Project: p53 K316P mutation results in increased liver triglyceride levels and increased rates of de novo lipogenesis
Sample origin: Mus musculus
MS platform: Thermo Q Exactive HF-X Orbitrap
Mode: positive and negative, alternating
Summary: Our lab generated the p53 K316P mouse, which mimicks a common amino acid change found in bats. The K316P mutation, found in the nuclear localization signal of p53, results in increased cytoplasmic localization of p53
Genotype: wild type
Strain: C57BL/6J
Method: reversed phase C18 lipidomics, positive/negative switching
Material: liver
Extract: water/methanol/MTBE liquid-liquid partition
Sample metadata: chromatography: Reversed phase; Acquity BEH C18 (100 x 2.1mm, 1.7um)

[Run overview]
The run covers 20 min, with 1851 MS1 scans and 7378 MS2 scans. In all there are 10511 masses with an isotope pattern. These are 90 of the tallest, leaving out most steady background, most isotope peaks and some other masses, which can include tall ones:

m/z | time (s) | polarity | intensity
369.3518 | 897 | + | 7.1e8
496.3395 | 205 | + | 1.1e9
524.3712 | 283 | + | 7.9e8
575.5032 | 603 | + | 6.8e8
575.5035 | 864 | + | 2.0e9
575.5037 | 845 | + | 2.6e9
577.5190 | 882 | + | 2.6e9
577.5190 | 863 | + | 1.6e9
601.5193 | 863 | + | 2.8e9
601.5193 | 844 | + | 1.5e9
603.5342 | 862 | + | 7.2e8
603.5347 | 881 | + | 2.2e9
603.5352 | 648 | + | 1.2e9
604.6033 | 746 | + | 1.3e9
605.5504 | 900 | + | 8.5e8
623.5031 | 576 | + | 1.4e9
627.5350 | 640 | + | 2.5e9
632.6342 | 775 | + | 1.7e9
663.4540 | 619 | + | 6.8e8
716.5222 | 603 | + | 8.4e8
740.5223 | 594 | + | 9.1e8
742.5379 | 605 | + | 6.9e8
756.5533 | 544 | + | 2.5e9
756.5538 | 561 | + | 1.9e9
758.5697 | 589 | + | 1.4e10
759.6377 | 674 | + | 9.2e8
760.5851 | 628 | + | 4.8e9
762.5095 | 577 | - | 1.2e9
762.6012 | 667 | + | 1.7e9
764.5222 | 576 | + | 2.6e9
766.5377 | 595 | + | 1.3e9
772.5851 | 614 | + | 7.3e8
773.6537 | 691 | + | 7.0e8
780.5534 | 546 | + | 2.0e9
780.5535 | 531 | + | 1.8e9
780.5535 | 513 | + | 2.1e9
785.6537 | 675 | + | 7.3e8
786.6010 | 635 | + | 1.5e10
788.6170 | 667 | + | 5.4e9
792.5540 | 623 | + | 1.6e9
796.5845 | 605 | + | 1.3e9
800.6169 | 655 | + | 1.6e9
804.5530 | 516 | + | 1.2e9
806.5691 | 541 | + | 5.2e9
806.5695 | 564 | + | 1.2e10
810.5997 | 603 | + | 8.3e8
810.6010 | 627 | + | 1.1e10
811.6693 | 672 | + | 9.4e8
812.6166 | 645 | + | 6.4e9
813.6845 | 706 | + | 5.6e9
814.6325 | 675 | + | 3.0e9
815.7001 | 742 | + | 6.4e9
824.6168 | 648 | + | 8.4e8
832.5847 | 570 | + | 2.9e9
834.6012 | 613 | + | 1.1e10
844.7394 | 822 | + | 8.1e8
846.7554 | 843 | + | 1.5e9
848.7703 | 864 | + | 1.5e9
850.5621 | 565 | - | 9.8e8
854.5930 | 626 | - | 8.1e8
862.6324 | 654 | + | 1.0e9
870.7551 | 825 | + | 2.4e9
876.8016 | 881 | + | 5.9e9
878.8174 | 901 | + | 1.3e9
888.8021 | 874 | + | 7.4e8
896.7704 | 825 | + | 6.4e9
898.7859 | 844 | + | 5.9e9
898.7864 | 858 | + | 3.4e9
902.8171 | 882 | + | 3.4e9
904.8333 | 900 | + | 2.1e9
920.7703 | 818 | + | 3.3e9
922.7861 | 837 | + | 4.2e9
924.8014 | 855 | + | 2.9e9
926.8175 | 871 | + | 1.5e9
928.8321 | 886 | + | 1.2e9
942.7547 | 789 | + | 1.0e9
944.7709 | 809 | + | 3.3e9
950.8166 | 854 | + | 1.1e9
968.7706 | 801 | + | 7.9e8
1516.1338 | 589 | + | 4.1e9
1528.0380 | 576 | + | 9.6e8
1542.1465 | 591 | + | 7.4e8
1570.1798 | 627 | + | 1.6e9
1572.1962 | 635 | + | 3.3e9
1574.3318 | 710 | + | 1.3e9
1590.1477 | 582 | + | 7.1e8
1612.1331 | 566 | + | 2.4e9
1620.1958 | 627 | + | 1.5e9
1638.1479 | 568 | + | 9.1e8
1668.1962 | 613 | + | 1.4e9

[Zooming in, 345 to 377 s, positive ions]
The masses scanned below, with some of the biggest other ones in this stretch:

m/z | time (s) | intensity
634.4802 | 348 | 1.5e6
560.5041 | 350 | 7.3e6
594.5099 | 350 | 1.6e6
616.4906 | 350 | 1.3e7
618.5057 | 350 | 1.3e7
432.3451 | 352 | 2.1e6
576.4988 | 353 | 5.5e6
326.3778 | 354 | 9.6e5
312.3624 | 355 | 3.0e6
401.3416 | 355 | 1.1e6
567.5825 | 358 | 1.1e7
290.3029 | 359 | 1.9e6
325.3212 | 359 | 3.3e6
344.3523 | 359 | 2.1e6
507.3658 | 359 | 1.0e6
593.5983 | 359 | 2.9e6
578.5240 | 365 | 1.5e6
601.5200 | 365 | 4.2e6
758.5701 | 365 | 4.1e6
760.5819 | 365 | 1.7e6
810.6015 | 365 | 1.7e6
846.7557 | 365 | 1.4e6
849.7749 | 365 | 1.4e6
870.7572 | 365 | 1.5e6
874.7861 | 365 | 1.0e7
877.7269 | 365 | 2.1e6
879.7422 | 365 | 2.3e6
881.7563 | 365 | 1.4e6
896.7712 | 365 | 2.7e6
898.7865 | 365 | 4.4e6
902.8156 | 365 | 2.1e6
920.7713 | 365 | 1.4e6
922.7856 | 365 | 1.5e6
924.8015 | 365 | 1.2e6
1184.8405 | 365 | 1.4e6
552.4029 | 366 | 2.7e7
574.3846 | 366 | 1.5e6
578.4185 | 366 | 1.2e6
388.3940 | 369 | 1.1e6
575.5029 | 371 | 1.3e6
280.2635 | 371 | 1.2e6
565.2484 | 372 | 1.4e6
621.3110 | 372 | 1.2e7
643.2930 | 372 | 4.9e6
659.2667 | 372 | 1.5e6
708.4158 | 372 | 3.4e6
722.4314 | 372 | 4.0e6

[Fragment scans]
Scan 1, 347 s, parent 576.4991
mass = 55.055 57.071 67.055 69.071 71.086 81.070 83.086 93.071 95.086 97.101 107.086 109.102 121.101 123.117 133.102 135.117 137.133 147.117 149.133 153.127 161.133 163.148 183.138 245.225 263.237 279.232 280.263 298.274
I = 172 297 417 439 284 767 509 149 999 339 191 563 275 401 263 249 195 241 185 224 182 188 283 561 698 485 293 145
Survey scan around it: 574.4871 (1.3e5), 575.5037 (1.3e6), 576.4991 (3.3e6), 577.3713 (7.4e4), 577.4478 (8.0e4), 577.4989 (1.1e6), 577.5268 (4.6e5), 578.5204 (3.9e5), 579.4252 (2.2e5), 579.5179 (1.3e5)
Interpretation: Tentative composition C36H66NO4+.
Possible structures for C36H62O4 [M+NH4]+ (probability):
- 0.14 CCCCCC=CCC=CCCCCCCCC(=O)OC(CCCCCCC=CCC=CCCCCC)C(=O)O
- 0.86 not listed
Assigned peaks:
- 298.274 C18H36NO2+
- 279.232 C18H31O2+
- 263.237 C18H31O+
- 183.138 C11H19O2+
- 163.148 C12H19+
- 161.133 C12H17+
- 149.133 C11H17+
- 147.117 C11H15+
- 137.133 C10H17+
- 135.117 C10H15+
- 133.102 C10H13+
- 123.117 C9H15+
- 121.101 C9H13+
- 109.102 C8H13+
- 107.086 C8H11+
- 97.101 C7H13+
- 95.086 C7H11+
- 93.071 C7H9+
- 83.086 C6H11+
- 81.070 C6H9+
- 71.086 C5H11+
- 69.071 C5H9+
- 67.055 C5H7+
- 57.071 C4H9+
- 55.055 C4H7+

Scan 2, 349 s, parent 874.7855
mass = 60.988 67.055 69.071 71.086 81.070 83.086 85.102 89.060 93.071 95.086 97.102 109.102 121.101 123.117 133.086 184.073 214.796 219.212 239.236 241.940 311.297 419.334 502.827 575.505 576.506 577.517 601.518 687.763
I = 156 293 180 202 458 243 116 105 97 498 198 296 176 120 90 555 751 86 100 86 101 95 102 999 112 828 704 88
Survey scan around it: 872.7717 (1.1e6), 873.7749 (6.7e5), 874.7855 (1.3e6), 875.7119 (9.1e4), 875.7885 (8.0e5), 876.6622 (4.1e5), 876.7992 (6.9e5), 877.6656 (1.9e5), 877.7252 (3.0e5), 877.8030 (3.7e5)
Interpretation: [M+NH4]+ of TG 52:3, C55H100O6 (rule-based lipid annotation).
Assigned peaks:
- 575.505 C37H67O4+
- 419.334 C30H43O+
- 311.297 C20H39O2+
- 219.212 C16H27+
- 123.117 C9H15+
- 121.101 C9H13+
- 109.102 C8H13+
- 97.102 C7H13+
- 95.086 C7H11+
- 93.071 C7H9+
- 85.102 C6H13+
- 83.086 C6H11+
- 81.070 C6H9+
- 71.086 C5H11+
- 69.071 C5H9+
- 67.055 C5H7+

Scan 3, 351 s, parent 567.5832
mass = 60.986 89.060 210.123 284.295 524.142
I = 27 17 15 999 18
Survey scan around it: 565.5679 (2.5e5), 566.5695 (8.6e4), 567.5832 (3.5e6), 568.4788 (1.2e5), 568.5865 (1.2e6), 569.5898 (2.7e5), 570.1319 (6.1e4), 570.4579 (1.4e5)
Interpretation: The ion is C36H75N2O2+.
Assigned peaks:
- 284.295 C18H38NO+

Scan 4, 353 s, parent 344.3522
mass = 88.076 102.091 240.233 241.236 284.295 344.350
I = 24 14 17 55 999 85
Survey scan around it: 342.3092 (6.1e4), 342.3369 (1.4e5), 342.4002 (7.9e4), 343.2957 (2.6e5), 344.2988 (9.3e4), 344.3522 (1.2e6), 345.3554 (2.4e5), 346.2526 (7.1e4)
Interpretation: Tentative composition C21H46NO2+.
Assigned peaks:
- 344.350 C21H46NO2+ (precursor)
- 284.295 C18H38NO+

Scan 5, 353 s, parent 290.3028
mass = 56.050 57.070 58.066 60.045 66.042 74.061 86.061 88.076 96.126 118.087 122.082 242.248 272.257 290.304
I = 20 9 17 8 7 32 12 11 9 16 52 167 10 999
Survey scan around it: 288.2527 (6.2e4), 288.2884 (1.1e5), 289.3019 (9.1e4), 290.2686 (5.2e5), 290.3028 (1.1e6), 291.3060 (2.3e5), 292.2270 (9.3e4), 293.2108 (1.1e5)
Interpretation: By mass alone: 88.076 C4H10NO+, 86.061 C4H8NO+, 74.061 C3H8NO+, 58.066 C3H8N+, 57.070 C4H9+, 56.050 C3H6N+.

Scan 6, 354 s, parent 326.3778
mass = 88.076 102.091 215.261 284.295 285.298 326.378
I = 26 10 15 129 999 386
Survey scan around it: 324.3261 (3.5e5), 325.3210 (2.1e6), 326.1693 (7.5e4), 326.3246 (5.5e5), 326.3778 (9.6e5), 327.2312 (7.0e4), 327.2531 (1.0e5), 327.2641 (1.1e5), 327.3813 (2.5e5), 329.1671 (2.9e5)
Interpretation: Tentative composition C22H48N+. Some main peaks are unassigned, so the spectrum may be mixed.

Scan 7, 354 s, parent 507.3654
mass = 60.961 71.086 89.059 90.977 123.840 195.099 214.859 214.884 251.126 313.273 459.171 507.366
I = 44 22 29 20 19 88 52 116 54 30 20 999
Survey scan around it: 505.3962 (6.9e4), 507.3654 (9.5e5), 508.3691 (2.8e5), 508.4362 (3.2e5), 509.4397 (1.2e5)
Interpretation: The ion is C28H52NaO6+. A better scan would help confirm this.

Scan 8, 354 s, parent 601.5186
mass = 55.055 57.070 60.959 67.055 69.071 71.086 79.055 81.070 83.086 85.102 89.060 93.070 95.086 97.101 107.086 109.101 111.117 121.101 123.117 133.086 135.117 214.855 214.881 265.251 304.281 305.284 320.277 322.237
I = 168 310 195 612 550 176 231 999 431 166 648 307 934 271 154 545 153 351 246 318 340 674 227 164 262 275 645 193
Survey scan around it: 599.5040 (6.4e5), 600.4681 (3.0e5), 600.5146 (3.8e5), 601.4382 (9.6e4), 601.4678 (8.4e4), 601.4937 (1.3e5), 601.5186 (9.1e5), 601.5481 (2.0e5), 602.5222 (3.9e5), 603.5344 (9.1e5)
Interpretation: Tentative composition C39H69O4+.
Assigned peaks:
- 305.284 C21H37O+
- 135.117 C10H15+
- 123.117 C9H15+
- 121.101 C9H13+
- 111.117 C8H15+
- 109.101 C8H13+
- 107.086 C8H11+
- 97.101 C7H13+
- 95.086 C7H11+
- 93.070 C7H9+
- 85.102 C6H13+
- 83.086 C6H11+
- 81.070 C6H9+
- 79.055 C6H7+
- 71.086 C5H11+
- 69.071 C5H9+
- 67.055 C5H7+
- 57.070 C4H9+
- 55.055 C4H7+

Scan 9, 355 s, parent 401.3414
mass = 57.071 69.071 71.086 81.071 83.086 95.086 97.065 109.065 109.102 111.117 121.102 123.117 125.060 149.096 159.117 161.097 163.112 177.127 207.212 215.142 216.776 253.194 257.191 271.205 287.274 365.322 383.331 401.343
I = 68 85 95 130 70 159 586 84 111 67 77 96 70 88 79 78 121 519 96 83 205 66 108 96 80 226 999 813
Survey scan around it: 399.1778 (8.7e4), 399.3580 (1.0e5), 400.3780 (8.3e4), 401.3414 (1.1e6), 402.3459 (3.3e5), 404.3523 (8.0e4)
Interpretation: [M+H]+ of C27H44O2. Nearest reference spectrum 7-alpha-hydroxy-4-cholesten-3-one, CC(C)CCCC(C)C1CCC2C3C(O)CC4=CC(=O)CCC4(C)C3CCC12C; the fit is partial, so an isomer is as likely. Alternative with the same formula: 7alpha-Hydroxy-4-cholesten-3-one (CC(C)CCCC(C)C1CCC2C3C(O)C=C4CC(=O)CCC4(C)C3CCC12C).
Assigned peaks:
- 401.343 C27H45O2+ (precursor)
- 383.331 C27H43O+
- 365.322 C27H41+
- 287.274 C21H35+
- 257.191 C18H25O+
- 207.212 C15H27+
- 177.127 C12H17O+
- 163.112 C11H15O+
- 149.096 C10H13O+
- 125.060 C7H9O2+
- 123.117 C9H15+
- 111.117 C8H15+
- 109.102 C8H13+
- 97.065 C6H9O+
- 95.086 C7H11+
- 83.086 C6H11+
- 81.071 C6H9+
- 71.086 C5H11+

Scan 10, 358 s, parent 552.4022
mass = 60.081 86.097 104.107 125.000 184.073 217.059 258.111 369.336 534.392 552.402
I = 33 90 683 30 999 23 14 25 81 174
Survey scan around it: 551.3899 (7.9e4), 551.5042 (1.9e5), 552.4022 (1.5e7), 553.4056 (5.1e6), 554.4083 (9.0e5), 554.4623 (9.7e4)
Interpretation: Lipid: LPC 20:0 (C28H58NO7P, [M+H]+).
Assigned peaks:
- 552.402 C28H59NO7P+ (precursor)
- 534.392 C28H57NO6P+
- 184.073 C5H15NO4P+
- 104.107 C5H14NO+
- 86.097 C5H12N+

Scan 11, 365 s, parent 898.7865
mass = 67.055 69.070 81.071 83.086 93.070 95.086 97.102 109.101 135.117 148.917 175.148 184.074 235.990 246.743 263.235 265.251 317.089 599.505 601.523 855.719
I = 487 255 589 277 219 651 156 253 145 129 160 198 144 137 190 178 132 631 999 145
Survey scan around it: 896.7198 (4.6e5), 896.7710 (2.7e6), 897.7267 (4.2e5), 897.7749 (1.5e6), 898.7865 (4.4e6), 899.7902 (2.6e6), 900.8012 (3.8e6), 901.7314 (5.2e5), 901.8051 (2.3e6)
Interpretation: Level 3: TG 54:5 | C57H100O6 | [M+NH4]+.
Assigned peaks:
- 601.523 C39H69O4+
- 599.505 C39H67O4+
- 135.117 C10H15+
- 109.101 C8H13+
- 97.102 C7H13+
- 95.086 C7H11+
- 93.070 C7H9+
- 83.086 C6H11+
- 81.071 C6H9+
- 69.070 C5H9+
- 67.055 C5H7+

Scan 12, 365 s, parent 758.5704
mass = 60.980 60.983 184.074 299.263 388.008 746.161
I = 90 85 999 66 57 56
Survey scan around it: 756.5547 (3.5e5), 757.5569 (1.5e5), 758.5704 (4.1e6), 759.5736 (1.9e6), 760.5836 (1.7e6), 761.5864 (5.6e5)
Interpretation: phosphatidylcholine; PC 34:2; C42H80NO8P; [M+H]+.
Assigned peaks:
- 184.074 C5H15NO4P+

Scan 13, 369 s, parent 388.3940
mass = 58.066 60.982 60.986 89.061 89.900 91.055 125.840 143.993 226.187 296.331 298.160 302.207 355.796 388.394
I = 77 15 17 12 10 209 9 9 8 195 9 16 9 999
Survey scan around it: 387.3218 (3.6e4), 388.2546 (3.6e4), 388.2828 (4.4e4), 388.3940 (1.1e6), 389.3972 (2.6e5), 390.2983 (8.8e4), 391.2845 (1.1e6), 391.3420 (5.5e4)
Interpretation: N-Benzyldimethylstearyl ammonium, CCCCCCCCCCCCCCCCCC[N+](C)(C)Cc1ccccc1 or a close isomer (C27H50N, [M]+).
Assigned peaks:
- 388.394 C27H50N+ (precursor)
- 296.331 C20H42N+
- 91.055 C7H7+
- 58.066 C3H8N+

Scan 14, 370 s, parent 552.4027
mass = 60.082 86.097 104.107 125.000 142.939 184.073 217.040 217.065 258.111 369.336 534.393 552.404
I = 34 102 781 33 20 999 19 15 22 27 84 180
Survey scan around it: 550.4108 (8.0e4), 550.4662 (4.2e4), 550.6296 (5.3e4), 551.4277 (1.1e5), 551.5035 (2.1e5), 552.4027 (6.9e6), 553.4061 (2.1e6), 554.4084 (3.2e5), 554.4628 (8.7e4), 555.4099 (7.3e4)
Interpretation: [M+H]+ of LPC 20:0, C28H58NO7P (rule-based lipid annotation).
Assigned peaks:
- 552.404 C28H59NO7P+ (precursor)
- 534.393 C28H57NO6P+
- 184.073 C5H15NO4P+
- 104.107 C5H14NO+
- 86.097 C5H12N+

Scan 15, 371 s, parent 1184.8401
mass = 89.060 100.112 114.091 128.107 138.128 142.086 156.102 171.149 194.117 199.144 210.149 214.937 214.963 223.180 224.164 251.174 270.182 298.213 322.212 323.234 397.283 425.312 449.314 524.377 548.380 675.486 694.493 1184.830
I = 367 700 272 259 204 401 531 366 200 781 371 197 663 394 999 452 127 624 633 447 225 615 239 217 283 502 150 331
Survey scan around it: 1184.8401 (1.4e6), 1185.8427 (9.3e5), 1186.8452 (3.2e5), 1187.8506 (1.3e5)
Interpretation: The ion is C62H110N11O11+.
Assigned peaks:
- 1184.830 C62H110N11O11+ (precursor)
- 323.234 C18H31N2O3+
- 322.212 C13H24N9O+
- 298.213 C15H28N3O3+
- 270.182 C13H24N3O3+
- 251.174 C10H19N8+
- 223.180 C11H21N5+•
- 210.149 C12H20NO2+
- 156.102 C8H14NO2+
- 142.086 C7H12NO2+
- 138.128 C9H16N+
- 128.107 C7H14NO+
- 114.091 C6H12NO+
- 100.112 C6H14N+

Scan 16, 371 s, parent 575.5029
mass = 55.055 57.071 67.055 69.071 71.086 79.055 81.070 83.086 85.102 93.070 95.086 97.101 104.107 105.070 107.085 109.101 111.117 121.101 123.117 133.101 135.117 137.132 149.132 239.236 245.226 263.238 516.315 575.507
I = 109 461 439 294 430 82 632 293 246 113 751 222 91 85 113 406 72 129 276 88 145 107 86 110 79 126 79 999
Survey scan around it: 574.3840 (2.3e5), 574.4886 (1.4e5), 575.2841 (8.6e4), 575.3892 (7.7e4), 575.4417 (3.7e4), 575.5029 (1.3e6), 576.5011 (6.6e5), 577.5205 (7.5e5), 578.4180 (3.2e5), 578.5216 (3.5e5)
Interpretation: Likely formula C37H68O5 ([M+H-H2O]+, ion C37H67O4+). Likely class: Glycerolipids.
Assigned peaks:
- 575.507 C37H67O4+ (precursor)
- 263.238 C18H31O+
- 149.132 C11H17+
- 137.132 C10H17+
- 135.117 C10H15+
- 133.101 C10H13+
- 123.117 C9H15+
- 121.101 C9H13+
- 111.117 C8H15+
- 109.101 C8H13+
- 107.085 C8H11+
- 105.070 C8H9+
- 97.101 C7H13+
- 95.086 C7H11+
- 93.070 C7H9+
- 85.102 C6H13+
- 83.086 C6H11+
- 81.070 C6H9+
- 79.055 C6H7+
- 71.086 C5H11+
- 69.071 C5H9+
- 67.055 C5H7+
- 57.071 C4H9+
- 55.055 C4H7+

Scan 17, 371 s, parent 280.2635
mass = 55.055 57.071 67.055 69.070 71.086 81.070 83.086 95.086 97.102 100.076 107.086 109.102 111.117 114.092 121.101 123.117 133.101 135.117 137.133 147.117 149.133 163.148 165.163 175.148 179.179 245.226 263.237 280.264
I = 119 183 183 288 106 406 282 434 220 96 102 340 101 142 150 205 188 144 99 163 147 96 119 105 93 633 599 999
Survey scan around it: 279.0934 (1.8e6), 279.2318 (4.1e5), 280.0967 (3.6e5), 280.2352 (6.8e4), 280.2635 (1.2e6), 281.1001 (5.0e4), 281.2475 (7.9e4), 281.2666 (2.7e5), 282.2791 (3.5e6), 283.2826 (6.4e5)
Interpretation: The ion is C18H34NO+.
Assigned peaks:
- 280.264 C18H34NO+ (precursor)
- 263.237 C18H31O+
- 245.226 C18H29+
- 163.148 C12H19+
- 149.133 C11H17+
- 147.117 C11H15+
- 137.133 C10H17+
- 135.117 C10H15+
- 133.101 C10H13+
- 123.117 C9H15+
- 121.101 C9H13+
- 114.092 C6H12NO+
- 111.117 C8H15+
- 109.102 C8H13+
- 107.086 C8H11+
- 100.076 C5H10NO+
- 97.102 C7H13+
- 95.086 C7H11+
- 83.086 C6H11+
- 81.070 C6H9+
- 71.086 C5H11+
- 69.070 C5H9+
- 67.055 C5H7+
- 57.071 C4H9+
- 55.055 C4H7+

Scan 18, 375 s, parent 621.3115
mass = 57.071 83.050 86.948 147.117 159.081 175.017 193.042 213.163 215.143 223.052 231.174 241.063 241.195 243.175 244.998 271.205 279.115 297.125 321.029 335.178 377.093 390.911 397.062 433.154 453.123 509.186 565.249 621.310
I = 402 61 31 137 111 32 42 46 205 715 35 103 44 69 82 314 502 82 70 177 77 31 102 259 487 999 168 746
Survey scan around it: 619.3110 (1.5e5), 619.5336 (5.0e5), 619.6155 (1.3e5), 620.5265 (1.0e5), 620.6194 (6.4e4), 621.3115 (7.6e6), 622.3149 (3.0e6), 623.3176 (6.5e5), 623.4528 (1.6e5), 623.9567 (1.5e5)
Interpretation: Likely formula C33H50O7P2 ([M+H]+, ion C33H51O7P2+). Likely class: Benzene and substituted derivatives.
Assigned peaks:
- 621.310 C33H51O7P2+ (precursor)
- 565.249 C29H43O7P2+
- 509.186 C25H35O7P2+
- 453.123 C21H27O7P2+
- 433.154 C19H31O7P2+
- 397.062 C17H19O7P2+
- 377.093 C15H23O7P2+
- 335.178 C19H28O3P+
- 321.029 C11H15O7P2+
- 297.125 C15H22O4P+
- 279.115 C15H20O3P+
- 271.205 C19H27O+
- 244.998 C5H11O7P2+
- 243.175 C17H23O+
- 241.195 C18H25+
- 241.063 C11H14O4P+
- 223.052 C11H12O3P+
- 215.143 C15H19O+
- 159.081 C11H11O+
- 147.117 C11H15+
- 83.050 C5H7O+
- 57.071 C4H9+

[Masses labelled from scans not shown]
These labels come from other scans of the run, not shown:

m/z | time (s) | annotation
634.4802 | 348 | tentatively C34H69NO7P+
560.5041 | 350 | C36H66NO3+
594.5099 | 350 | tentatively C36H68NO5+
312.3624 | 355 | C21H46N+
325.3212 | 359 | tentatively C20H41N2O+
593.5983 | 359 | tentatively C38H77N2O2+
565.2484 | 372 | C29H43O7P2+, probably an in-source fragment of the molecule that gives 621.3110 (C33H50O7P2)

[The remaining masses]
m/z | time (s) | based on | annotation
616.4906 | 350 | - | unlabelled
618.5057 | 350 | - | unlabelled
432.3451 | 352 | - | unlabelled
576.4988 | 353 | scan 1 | tentatively C36H66NO4+
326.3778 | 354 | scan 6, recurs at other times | tentatively C22H48N+ (the spectrum may be mixed) (perhaps background, or a peak's tail)
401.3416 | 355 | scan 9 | tentatively 7-alpha-hydroxy-4-cholesten-3-one or an isomer, C27H44O2 [M+H]+
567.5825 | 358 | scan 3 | C36H75N2O2+
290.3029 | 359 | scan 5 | unlabelled
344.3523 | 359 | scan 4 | tentatively C21H46NO2+
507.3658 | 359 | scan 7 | probably C28H52NaO6+
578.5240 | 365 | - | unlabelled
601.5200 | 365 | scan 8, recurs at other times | tentatively C39H69O4+ (perhaps background, or a peak's tail)
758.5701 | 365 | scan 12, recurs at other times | PC 34:2, C42H80NO8P [M+H]+ (perhaps background, or a peak's tail)
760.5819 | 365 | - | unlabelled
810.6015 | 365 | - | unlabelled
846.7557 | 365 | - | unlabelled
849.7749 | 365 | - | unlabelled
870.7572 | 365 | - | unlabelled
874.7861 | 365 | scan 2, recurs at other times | TG 52:3, C55H100O6 [M+NH4]+ (perhaps background, or a peak's tail)
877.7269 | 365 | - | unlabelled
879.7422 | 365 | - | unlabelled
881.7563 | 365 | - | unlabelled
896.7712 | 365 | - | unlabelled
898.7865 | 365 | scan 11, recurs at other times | TG 54:5, C57H100O6 [M+NH4]+ (perhaps background, or a peak's tail)
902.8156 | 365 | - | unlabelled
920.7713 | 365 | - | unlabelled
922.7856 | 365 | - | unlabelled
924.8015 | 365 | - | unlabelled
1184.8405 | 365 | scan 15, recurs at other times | C62H110N11O11+ (perhaps background, or a peak's tail)
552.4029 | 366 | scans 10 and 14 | LPC 20:0, C28H58NO7P [M+H]+
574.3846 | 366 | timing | probably [M+Na]+ of the molecule that gives 552.4029 (LPC 20:0)
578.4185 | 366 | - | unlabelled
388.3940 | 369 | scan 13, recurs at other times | N-Benzyldimethylstearyl ammonium or an isomer, C27H50N [M]+, usually a lab contaminant (perhaps background, or a peak's tail)
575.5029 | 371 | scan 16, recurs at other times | probably C37H68O5 [M+H-H2O]+ (perhaps background, or a peak's tail)
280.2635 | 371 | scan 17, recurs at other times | C18H34NO+ (perhaps background, or a peak's tail)
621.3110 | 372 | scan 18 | probably C33H50O7P2 [M+H]+
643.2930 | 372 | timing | probably [M+Na]+ of the molecule that gives 621.3110 (C33H50O7P2)
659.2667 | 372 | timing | probably [M+K]+ of the molecule that gives 621.3110 (C33H50O7P2)
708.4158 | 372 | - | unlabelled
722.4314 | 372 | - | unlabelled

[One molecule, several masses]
- At 366 s, 2 masses probably come from one molecule, LPC 20:0 (C28H58NO7P): 552.4029 [M+H]+ and 574.3846 [M+Na]+.
- At 372 s, 4 masses probably come from one molecule, C33H50O7P2: 621.3110 [M+H]+, 643.2930 [M+Na]+, 659.2667 [M+K]+ and 565.2484 fragment.